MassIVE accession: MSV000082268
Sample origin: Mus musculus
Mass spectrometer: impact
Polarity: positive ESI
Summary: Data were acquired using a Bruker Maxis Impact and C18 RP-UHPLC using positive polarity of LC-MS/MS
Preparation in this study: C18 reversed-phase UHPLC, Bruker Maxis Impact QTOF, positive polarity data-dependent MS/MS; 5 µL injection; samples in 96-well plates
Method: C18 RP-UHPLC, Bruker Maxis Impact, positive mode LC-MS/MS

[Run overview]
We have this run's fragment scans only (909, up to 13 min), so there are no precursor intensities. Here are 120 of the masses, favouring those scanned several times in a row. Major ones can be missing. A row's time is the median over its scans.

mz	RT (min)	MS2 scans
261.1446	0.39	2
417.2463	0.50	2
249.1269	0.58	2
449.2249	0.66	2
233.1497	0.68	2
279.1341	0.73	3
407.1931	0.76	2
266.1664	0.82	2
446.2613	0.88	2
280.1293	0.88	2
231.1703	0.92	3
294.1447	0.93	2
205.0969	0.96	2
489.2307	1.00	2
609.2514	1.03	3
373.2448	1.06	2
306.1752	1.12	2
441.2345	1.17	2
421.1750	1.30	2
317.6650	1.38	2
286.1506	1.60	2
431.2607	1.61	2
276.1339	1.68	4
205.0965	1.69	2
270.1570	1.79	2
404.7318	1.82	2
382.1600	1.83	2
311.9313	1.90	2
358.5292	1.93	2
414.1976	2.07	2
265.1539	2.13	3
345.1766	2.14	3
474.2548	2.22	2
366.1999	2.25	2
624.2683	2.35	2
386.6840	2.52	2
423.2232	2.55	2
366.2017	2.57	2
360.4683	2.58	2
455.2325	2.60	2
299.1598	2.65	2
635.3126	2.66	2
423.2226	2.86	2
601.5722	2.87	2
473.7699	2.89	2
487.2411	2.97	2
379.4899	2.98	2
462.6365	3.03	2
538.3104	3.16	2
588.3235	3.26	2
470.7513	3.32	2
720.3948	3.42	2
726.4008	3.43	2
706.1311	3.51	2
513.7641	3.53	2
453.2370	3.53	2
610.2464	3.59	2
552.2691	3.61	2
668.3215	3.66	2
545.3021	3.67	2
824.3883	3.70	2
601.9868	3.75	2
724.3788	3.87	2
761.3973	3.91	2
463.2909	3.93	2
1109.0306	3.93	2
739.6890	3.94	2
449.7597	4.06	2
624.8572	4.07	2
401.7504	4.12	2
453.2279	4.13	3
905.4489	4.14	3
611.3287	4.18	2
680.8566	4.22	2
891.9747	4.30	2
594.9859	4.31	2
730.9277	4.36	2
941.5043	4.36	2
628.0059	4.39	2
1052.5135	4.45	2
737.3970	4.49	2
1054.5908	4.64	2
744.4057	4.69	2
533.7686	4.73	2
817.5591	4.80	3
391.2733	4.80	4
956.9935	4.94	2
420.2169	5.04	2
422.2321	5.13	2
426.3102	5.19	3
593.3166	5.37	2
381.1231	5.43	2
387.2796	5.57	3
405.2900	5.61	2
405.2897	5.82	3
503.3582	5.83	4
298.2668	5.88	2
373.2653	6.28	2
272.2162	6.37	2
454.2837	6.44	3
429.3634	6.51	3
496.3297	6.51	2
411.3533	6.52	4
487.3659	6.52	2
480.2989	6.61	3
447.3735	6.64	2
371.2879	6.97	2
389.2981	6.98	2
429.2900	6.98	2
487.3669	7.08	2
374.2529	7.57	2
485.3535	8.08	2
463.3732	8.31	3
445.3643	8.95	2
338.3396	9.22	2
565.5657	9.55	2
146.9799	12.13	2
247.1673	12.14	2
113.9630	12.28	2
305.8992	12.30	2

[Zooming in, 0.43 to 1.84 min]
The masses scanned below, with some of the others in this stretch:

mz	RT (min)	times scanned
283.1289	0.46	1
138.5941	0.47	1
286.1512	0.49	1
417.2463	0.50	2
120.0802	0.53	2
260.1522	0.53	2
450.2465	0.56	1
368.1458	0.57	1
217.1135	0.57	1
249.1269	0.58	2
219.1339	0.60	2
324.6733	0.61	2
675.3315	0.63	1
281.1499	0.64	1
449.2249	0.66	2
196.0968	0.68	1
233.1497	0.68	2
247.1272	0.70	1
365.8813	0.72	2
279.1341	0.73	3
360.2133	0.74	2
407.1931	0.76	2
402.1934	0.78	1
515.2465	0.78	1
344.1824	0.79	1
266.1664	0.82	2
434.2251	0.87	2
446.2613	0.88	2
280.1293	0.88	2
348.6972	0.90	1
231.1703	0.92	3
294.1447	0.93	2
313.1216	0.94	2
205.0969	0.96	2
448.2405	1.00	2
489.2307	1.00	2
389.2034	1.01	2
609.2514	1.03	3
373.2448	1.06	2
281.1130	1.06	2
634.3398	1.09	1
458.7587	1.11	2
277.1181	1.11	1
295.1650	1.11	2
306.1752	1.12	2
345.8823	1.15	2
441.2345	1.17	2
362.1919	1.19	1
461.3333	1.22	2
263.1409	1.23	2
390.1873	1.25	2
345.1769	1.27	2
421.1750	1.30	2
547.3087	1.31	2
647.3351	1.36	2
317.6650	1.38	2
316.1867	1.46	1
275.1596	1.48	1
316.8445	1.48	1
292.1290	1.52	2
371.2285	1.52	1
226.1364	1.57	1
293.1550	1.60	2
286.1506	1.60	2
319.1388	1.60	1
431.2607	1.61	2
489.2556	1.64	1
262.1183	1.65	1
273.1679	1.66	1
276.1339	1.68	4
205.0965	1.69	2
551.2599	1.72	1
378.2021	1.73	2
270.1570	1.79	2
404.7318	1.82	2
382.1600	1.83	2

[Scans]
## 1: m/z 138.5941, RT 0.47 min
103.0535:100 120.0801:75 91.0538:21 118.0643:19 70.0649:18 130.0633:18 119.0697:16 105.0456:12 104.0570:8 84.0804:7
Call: No confident formula. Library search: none.

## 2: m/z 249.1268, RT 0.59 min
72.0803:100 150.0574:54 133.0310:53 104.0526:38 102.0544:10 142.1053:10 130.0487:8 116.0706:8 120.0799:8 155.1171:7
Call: [M+H]+ of C10H20N2O3S; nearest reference CSCCC(NC(=O)C(N)C(C)C)C(=O)O, or a close isomer. (Organic acids and derivatives / Carboxylic acids and derivatives).
Annotated peaks:
- 155.1171 C8H15N2O+
- 150.0574 C5H12NO2S+
- 133.0310 C5H9O2S+
- 130.0487 C5H8NO3+
- 104.0526 C4H10NS+
- 102.0544 C4H8NO2+
- 72.0803 C4H10N+

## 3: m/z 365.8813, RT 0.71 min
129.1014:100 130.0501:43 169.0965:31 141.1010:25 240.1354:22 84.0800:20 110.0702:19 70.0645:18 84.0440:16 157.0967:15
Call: Low-mass fragments fit 84.0800 C5H10N+, 84.0440 C4H6NO+, 70.0645 C4H8N+. Often a marker: 84.0800 (lysine or pipecolate immonium), 84.0440 (glutamate or glutamine fragment), 70.0645 (proline immonium); isomers are possible. No confident formula. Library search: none.

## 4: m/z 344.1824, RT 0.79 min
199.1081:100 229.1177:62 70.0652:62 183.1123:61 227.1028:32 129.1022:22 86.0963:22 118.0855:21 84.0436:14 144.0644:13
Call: Ion C15H26N3O6+, likely [M+H]+ of C15H25N3O6; structure open. Estimated probability 0.97.
Annotated peaks:
- 229.1177 C10H17N2O4+
- 227.1028 C10H15N2O4+
- 199.1081 C12H13N3+•
- 183.1123 C9H15N2O2+
- 144.0644 C6H10NO3+
- 118.0855 C5H12NO2+
- 86.0963 C5H12N+
- 84.0436 C4H6NO+
- 70.0652 C4H8N+
Candidates for C15H25N3O6 [M+H]+, with the chance of each:
- Pro-Glu-Val, CC(C)C(NC(=O)C(CCC(=O)O)NC(=O)C1CCCN1)C(=O)O, p=20%
- other, p=80%

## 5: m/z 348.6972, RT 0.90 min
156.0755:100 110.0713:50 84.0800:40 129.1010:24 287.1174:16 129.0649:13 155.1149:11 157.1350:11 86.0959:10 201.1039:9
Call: Low-mass fragments fit 86.0959 C5H12N+, 84.0800 C5H10N+. Often a marker: 84.0800 (lysine or pipecolate immonium); isomers are possible. No confident formula. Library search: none.

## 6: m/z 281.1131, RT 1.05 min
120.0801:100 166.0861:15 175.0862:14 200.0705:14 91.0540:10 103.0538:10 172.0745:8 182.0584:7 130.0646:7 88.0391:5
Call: C13H16N2O5, seen as [M+H]+. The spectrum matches Asp-Phe, C(Cc1ccccc1)(N=C(O)C(N)CC(=O)O)C(=O)O (MSI level 2). Compound class: Carboxylic acids and derivatives.
Annotated peaks:
- 200.0705 C12H10NO2+
- 182.0584 C12H8NO+
- 175.0862 C10H11N2O+
- 172.0745 C11H10NO+
- 166.0861 C9H12NO2+
- 130.0646 C9H8N+
- 103.0538 C8H7+
- 91.0540 C7H7+ benzyl/tropylium
- 88.0391 C3H6NO2+

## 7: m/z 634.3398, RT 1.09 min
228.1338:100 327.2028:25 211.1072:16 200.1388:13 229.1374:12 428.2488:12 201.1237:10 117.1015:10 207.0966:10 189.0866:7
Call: Ion C26H48N7O11+, likely [M+H]+ of C26H47N7O11; structure open. Estimated probability 0.98. Likely class: Carboxylic acids and derivatives.
Annotated peaks:
- 228.1338 C10H18N3O3+
- 211.1072 C10H15N2O3+
- 201.1237 C12H15N3+•
- 200.1388 C9H18N3O2+
- 117.1015 C5H13N2O+
Candidates for C26H47N7O11 [M+H]+, with the chance of each:
- CC(C)C(N)C(=O)NC(CCC(N)=O)C(=O)NC(C(=O)NC(C(=O)NC(CO)C(=O)NC(C(=O)O)C(C)O)C(C)O)C(C)C (in silico), p=17%
- other, p=83%

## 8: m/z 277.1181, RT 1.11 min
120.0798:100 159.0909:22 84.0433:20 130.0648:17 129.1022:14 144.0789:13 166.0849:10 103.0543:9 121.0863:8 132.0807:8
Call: The ion is C14H17N2O4+. Estimated probability 0.93. Likely class: Carboxylic acids and derivatives.
Annotated peaks:
- 166.0849 C9H12NO2+
- 159.0909 C10H11N2+
- 144.0789 C10H10N+
- 132.0807 C9H10N+
- 130.0648 C9H8N+
- 103.0543 C8H7+
- 84.0433 C4H6NO+

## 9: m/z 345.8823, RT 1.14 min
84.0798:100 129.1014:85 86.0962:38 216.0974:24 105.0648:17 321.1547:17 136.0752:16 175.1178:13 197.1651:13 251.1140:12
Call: Low-mass fragments fit 105.0648 C3H9N2O2+, 86.0962 C5H12N+, 84.0798 C5H10N+. Often a marker: 86.0962 (leucine or isoleucine immonium), 84.0798 (lysine or pipecolate immonium); isomers are possible. No confident formula. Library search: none.

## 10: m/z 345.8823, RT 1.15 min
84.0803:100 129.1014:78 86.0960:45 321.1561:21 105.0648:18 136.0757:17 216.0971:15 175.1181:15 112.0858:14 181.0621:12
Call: Low-mass fragments fit 136.0757 C8H10NO+, 112.0858 C5H10N3+, 105.0648 C3H9N2O2+, 86.0960 C5H12N+, 84.0803 C5H10N+. Often a marker: 136.0757 (tyrosine immonium), 86.0960 (leucine or isoleucine immonium), 84.0803 (lysine or pipecolate immonium); isomers are possible. No confident formula. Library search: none.

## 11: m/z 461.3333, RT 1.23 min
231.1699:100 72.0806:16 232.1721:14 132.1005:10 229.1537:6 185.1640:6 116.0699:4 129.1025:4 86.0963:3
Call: The ion is C22H45N4O6+. Estimated probability 1.00. Likely class: Carboxylic acids and derivatives.
Annotated peaks:
- 231.1699 C11H23N2O3+
- 229.1537 C11H21N2O3+
- 185.1640 C10H21N2O+
- 132.1005 C6H14NO2+
- 116.0699 C5H10NO2+
- 72.0806 C4H10N+

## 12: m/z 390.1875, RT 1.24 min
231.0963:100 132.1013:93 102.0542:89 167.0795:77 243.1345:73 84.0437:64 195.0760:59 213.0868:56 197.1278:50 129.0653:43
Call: [M+H]+ of C16H27N3O8; a weak lead is Glu-Glu-Ile, CCC(C)C(NC(=O)C(CCC(=O)O)NC(=O)C(N)CCC(=O)O)C(=O)O or something close to it. Estimated probability 0.52.
Annotated peaks:
- 243.1345 C14H17N3O+•
- 231.0963 C9H15N2O5+
- 213.0868 C9H13N2O4+
- 197.1278 C10H17N2O2+
- 195.0760 C9H11N2O3+
- 167.0795 C8H11N2O2+
- 132.1013 C6H14NO2+
- 129.0653 C5H9N2O2+
- 102.0542 C4H8NO2+
- 84.0437 C4H6NO+

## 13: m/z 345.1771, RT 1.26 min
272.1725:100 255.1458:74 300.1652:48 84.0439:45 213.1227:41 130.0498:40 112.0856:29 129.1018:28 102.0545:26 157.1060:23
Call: Low-mass fragments fit 130.0498 C5H8NO3+, 102.0545 C4H8NO2+, 84.0439 C4H6NO+. Often a marker: 84.0439 (glutamate or glutamine fragment); isomers are possible. No confident formula. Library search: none.

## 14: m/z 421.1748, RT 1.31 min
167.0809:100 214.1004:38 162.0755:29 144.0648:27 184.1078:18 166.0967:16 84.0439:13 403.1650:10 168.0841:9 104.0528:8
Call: Ion C16H29N4O7S+, likely [M+H]+ of C16H28N4O7S; structure open. Estimated probability 1.00.
Annotated peaks:
- 403.1650 C16H27N4O6S+
- 214.1004 C9H16N3OS+
- 184.1078 C8H14N3O2+
- 167.0809 C8H11N2O2+
- 166.0967 C8H12N3O+
- 162.0755 C6H12NO4+
- 144.0648 C6H10NO3+
- 104.0528 C4H10NS+
- 84.0439 C4H6NO+
Candidates for C16H28N4O7S [M+H]+, with the chance of each:
- COC(=O)C(CCC(=O)O)NC(=O)C(CCSC)NC(=O)C(N)CCC(N)=O (in silico), p=19%
- other, p=81%

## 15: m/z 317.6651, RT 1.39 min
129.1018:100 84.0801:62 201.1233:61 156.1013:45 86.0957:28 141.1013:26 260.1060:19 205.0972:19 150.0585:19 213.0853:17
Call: Low-mass fragments fit 86.0957 C5H12N+, 84.0801 C5H10N+. Often a marker: 86.0957 (leucine or isoleucine immonium), 84.0801 (lysine or pipecolate immonium); isomers are possible. No confident formula. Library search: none.

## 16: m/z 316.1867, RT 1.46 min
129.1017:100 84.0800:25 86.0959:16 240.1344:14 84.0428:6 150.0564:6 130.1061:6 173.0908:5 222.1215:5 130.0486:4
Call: The ion is C14H26N3O5+. Another ion of the same compound would help confirm this. Estimated probability 0.95.
Annotated peaks:
- 222.1215 C11H16N3O2+
- 173.0908 C7H13N2O3+
- 130.0486 C5H8NO3+
- 86.0959 C5H12N+
- 84.0800 C5H10N+
- 84.0428 C4H6NO+

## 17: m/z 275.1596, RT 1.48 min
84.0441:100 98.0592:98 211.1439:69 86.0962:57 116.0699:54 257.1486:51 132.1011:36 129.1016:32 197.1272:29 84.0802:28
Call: Ion C12H23N2O5+, likely [M+H]+ of C12H22N2O5; structure open. Estimated probability 0.95. Likely class: Carboxylic acids and derivatives.
Annotated peaks:
- 257.1486 C12H21N2O4+
- 211.1439 C11H19N2O2+
- 197.1272 C10H17N2O2+
- 132.1011 C6H14NO2+
- 116.0699 C5H10NO2+
- 98.0592 C5H8NO+
- 86.0962 C5H12N+
- 84.0802 C5H10N+
- 84.0441 C4H6NO+

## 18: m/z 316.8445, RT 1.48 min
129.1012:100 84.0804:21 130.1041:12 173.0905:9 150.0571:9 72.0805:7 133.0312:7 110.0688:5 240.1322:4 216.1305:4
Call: Low-mass fragments fit 84.0804 C5H10N+, 72.0805 C4H10N+. Often a marker: 84.0804 (lysine or pipecolate immonium); isomers are possible. No confident formula. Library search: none.

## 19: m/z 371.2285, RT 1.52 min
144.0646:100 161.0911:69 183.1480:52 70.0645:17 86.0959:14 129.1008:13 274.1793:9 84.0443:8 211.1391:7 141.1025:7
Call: Ion C17H31N4O5+, likely [M+H]+ of C17H30N4O5; structure open. Estimated probability 0.96. Likely class: Carboxylic acids and derivatives.
Annotated peaks:
- 211.1391 C6H19N4O4+
- 183.1480 C10H19N2O+
- 161.0911 C6H13N2O3+
- 144.0646 C6H10NO3+
- 141.1025 C7H13N2O+
- 86.0959 C5H12N+
- 84.0443 C4H6NO+
- 70.0645 C4H8N+
Candidates for C17H30N4O5 [M+H]+, with the chance of each:
- CCC(C)C(NC(=O)C1CCCN1)C(=O)NC(CCC(N)=O)C(=O)OC (in silico), p=17%
- COC(=O)C(CCC(N)=O)NC(=O)C(CC(C)C)NC(=O)C1CCCN1 (in silico), p=5%
- other, p=78%

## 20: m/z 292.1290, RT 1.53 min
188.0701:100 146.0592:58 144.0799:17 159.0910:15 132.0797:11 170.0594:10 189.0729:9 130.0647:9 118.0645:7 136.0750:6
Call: [M+H]+ of C14H17N3O4; a weak lead is NC(CO)C(=O)NC(Cc1c[nH]c2ccccc12)C(=O)O or something close to it. Estimated probability 0.68. Likely class: Carboxylic acids and derivatives.
Annotated peaks:
- 188.0701 C11H10NO2+
- 170.0594 C11H8NO+
- 159.0910 C10H11N2+
- 146.0592 C9H8NO+
- 144.0799 C10H10N+
- 136.0750 C8H10NO+
- 132.0797 C9H10N+
- 130.0647 C9H8N+
- 118.0645 C8H8N+

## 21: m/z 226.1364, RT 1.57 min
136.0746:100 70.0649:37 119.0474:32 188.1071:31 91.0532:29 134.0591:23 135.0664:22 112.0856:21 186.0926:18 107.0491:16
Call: Low-mass fragments fit 112.0856 C5H10N3+, 91.0532 C7H7+, 70.0649 C4H8N+. Often a marker: 91.0532 (benzyl or tropylium), 70.0649 (proline immonium); isomers are possible. No confident formula. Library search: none.

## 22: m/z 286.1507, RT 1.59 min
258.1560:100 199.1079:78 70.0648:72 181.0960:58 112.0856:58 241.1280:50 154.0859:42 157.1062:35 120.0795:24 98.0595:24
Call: The ion is C11H20N5O4+. Estimated probability 0.97. Likely class: Carboxylic acids and derivatives.
Annotated peaks:
- 258.1560 C10H20N5O3+
- 241.1280 C10H17N4O3+
- 199.1079 C9H15N2O3+
- 181.0960 C9H13N2O2+
- 154.0859 C8H12NO2+
- 112.0856 C5H10N3+
- 98.0595 C5H8NO+
- 70.0648 C4H8N+
Candidates for C11H19N5O4 [M+H]+, with the chance of each:
- cyclo(L-arginyl-glutamyl), N=C(N)NCCCC1NC(=O)C(CCC(=O)O)NC1=O, p=13%
- other, p=87%

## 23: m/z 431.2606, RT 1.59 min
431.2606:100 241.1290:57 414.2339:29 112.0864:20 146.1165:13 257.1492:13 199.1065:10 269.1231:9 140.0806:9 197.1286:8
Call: Ion C18H35N6O6+, likely [M+H]+ of C18H34N6O6; structure open. Estimated probability 0.98. Likely class: Polypeptides.
Annotated peaks:
- 431.2606 C18H35N6O6+ (precursor)
- 414.2339 C18H32N5O6+
- 269.1231 C11H17N4O4+
- 257.1492 C12H21N2O4+
- 241.1290 C10H17N4O3+
- 199.1065 C9H15N2O3+
- 197.1286 C10H17N2O2+
- 146.1165 C7H16NO2+
- 140.0806 C6H10N3O+
- 112.0864 C5H10N3+

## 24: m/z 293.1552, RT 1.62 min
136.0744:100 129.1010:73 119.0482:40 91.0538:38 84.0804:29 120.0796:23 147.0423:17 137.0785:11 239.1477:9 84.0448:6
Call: Low-mass fragments fit 91.0538 C7H7+, 84.0804 C5H10N+, 84.0448 C4H6NO+. Often a marker: 91.0538 (benzyl or tropylium), 84.0804 (lysine or pipecolate immonium); isomers are possible. No confident formula. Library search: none.

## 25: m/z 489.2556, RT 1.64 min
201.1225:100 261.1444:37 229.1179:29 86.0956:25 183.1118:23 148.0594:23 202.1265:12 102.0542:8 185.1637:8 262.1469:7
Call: The ion is C21H37N4O9+. Estimated probability 0.99. Likely class: Polypeptides.
Annotated peaks:
- 261.1444 C11H21N2O5+
- 229.1179 C10H17N2O4+
- 201.1225 C9H17N2O3+
- 185.1637 C10H21N2O+
- 183.1118 C9H15N2O2+
- 148.0594 C5H10NO4+
- 102.0542 C4H8NO2+
- 86.0956 C5H12N+

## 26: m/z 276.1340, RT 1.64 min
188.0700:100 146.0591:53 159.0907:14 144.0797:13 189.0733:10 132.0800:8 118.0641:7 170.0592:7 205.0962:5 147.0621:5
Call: [M+H]+ of C14H17N3O3; probably Alanyl-tryptophan, CC(N)C(=O)NC(Cc1c[nH]c2ccccc12)C(=O)O or a near isomer. Estimated probability 0.71. Likely class: Carboxylic acids and derivatives.
Annotated peaks:
- 205.0962 C11H13N2O2+
- 188.0700 C11H10NO2+
- 170.0592 C11H8NO+
- 159.0907 C10H11N2+
- 146.0591 C9H8NO+
- 144.0797 C10H10N+
- 132.0800 C9H10N+
- 118.0641 C8H8N+

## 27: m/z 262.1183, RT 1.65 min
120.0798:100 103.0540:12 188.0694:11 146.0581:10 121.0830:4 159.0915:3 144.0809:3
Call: Ion C13H16N3O3+, likely [M+H]+ of C13H15N3O3; structure open. Estimated probability 0.96. Likely class: Carboxylic acids and derivatives.
Annotated peaks:
- 188.0694 C11H10NO2+
- 146.0581 C9H8NO+
- 103.0540 C8H7+
Candidates for C13H15N3O3 [M+H]+, with the chance of each:
- Glycyl-tryptophan, NCC(=O)NC(Cc1c[nH]c2ccccc12)C(=O)O, p=36%
- other, p=64%

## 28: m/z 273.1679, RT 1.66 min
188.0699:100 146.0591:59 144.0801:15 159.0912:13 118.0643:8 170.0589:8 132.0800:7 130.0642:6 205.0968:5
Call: Low-mass fragments fit 132.0800 C9H10N+, 118.0643 C8H8N+. No confident formula. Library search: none.

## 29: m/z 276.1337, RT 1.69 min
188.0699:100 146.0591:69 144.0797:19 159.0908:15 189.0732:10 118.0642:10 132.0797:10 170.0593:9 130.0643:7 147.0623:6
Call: [M+H]+ of C14H17N3O3; probably Alanyl-tryptophan, CC(N)C(=O)NC(Cc1c[nH]c2ccccc12)C(=O)O or a near isomer. Estimated probability 0.71. Likely class: Carboxylic acids and derivatives.
Annotated peaks:
- 188.0699 C11H10NO2+
- 170.0593 C11H8NO+
- 159.0908 C10H11N2+
- 146.0591 C9H8NO+
- 144.0797 C10H10N+
- 132.0797 C9H10N+
- 130.0643 C9H8N+
- 118.0642 C8H8N+

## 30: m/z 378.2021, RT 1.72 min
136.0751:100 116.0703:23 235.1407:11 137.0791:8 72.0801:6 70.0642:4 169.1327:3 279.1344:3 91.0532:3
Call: [M+H]+ of C19H27N3O5; probably Tyr-Val-Pro, CC(C)C(NC(=O)C(N)Cc1ccc(O)cc1)C(=O)N1CCCC1C(=O)O or a near isomer. Estimated probability 0.77. Likely class: Carboxylic acids and derivatives.
Annotated peaks:
- 136.0751 C8H10NO+
- 116.0703 C5H10NO2+
- 72.0801 C4H10N+
- 70.0642 C4H8N+

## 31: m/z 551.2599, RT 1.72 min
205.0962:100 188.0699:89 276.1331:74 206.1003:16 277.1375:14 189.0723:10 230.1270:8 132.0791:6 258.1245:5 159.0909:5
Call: Elutes with scan 26, and the two masses fit one molecule, C14H17N3O3, as [M+H]+ there and [2M+H]+ here. The ion is then C28H35N6O6+.
Annotated peaks:
- 276.1331 C14H18N3O3+
- 258.1245 C19H16N+
- 230.1270 C13H16N3O+
- 205.0962 C11H13N2O2+
- 188.0699 C11H10NO2+
- 159.0909 C10H11N2+
- 132.0791 C9H10N+

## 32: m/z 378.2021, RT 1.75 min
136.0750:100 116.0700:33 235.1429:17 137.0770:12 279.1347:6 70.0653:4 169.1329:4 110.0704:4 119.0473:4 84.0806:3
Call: [M+H]+ of C19H27N3O5; probably Tyr-Val-Pro, CC(C)C(NC(=O)C(N)Cc1ccc(O)cc1)C(=O)N1CCCC1C(=O)O or a near isomer. Estimated probability 0.77. Likely class: Carboxylic acids and derivatives.
Annotated peaks:
- 235.1429 C13H19N2O2+
- 136.0750 C8H10NO+
- 116.0700 C5H10NO2+

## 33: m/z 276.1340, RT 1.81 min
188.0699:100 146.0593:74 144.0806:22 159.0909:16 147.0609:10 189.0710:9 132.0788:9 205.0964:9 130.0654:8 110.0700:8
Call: [M+H]+ of C14H17N3O3; probably Alanyl-tryptophan, CC(N)C(=O)NC(Cc1c[nH]c2ccccc12)C(=O)O or a near isomer. Estimated probability 0.71. Likely class: Carboxylic acids and derivatives.
Annotated peaks:
- 205.0964 C11H13N2O2+
- 188.0699 C11H10NO2+
- 159.0909 C10H11N2+
- 146.0593 C9H8NO+
- 144.0806 C10H10N+
- 132.0788 C9H10N+
- 130.0654 C9H8N+
- 110.0700 C5H8N3+

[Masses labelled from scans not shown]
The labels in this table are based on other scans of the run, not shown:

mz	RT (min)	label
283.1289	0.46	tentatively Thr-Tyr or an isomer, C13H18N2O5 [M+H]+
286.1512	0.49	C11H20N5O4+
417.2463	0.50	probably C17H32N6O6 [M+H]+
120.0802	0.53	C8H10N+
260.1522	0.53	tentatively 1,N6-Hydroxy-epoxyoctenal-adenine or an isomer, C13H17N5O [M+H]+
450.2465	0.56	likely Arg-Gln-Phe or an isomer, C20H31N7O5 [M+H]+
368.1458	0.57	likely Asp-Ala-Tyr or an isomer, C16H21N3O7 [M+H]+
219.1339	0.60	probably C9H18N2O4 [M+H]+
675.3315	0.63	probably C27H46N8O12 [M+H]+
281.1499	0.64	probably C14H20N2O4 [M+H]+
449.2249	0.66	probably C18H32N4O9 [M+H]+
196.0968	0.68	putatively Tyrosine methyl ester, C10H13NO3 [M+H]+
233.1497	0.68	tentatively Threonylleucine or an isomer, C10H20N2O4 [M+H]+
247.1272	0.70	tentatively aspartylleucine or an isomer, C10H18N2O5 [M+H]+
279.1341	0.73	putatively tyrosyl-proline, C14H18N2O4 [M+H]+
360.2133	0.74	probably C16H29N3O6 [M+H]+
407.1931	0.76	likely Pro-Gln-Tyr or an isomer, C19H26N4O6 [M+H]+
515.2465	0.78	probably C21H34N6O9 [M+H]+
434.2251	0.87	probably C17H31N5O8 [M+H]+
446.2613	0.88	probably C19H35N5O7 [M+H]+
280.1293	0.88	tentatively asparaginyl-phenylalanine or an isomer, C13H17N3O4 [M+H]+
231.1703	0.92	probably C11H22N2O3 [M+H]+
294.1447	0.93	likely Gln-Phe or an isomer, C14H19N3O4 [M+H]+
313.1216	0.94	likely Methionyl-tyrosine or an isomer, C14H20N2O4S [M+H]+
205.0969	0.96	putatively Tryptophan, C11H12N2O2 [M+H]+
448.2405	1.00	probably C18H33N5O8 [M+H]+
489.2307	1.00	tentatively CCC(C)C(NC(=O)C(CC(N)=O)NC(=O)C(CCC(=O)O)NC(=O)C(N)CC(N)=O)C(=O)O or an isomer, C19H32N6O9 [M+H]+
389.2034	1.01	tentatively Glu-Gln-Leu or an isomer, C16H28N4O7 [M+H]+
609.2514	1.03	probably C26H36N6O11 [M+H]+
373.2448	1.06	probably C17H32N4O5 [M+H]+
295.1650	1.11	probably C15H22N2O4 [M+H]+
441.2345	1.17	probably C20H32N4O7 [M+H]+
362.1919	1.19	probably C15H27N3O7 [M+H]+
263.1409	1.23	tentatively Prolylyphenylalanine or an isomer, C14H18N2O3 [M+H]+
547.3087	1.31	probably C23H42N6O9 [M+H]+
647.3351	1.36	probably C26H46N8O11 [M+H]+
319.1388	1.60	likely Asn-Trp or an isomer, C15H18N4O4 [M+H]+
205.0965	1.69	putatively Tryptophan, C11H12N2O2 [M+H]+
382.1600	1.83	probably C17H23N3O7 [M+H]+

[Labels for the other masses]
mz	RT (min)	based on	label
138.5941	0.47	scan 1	not assigned
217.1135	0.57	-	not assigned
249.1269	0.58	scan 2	tentatively CSCCC(NC(=O)C(N)C(C)C)C(=O)O or an isomer, C10H20N2O3S [M+H]+
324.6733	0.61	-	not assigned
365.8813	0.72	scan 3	not assigned
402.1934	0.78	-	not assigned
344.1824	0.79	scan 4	probably C15H25N3O6 [M+H]+
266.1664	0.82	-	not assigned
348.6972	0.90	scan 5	not assigned
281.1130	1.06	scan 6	putatively Asp-Phe, C13H16N2O5 [M+H]+
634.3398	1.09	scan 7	probably C26H47N7O11 [M+H]+
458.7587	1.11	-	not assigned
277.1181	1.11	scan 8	C14H17N2O4+
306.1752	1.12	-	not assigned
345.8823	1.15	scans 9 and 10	not assigned
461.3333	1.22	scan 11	C22H45N4O6+
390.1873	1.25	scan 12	tentatively Glu-Glu-Ile or an isomer, C16H27N3O8 [M+H]+
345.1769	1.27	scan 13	not assigned
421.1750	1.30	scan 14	probably C16H28N4O7S [M+H]+
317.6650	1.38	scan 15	not assigned
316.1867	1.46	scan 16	probably C14H26N3O5+
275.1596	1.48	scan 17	probably C12H22N2O5 [M+H]+
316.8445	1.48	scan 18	not assigned
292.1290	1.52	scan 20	tentatively NC(CO)C(=O)NC(Cc1c[nH]c2ccccc12)C(=O)O or an isomer, C14H17N3O4 [M+H]+
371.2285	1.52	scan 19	probably C17H30N4O5 [M+H]+
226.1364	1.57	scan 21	not assigned
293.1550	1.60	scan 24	not assigned
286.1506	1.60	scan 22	C11H20N5O4+
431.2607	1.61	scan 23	probably C18H34N6O6 [M+H]+
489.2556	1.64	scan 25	C21H37N4O9+
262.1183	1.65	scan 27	probably C13H15N3O3 [M+H]+
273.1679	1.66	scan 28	not assigned
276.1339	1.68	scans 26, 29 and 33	likely Alanyl-tryptophan or an isomer, C14H17N3O3 [M+H]+
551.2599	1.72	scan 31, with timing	probably [2M+H]+ of the molecule that gives 276.1339 (likely Alanyl-tryptophan or an isomer)
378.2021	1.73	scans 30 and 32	likely Tyr-Val-Pro or an isomer, C19H27N3O5 [M+H]+
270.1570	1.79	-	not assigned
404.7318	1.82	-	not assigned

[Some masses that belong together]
- At 1.68 min, 2 masses probably come from one molecule, likely Alanyl-tryptophan or an isomer (C14H17N3O3): 276.1339 [M+H]+ and 551.2599 [2M+H]+.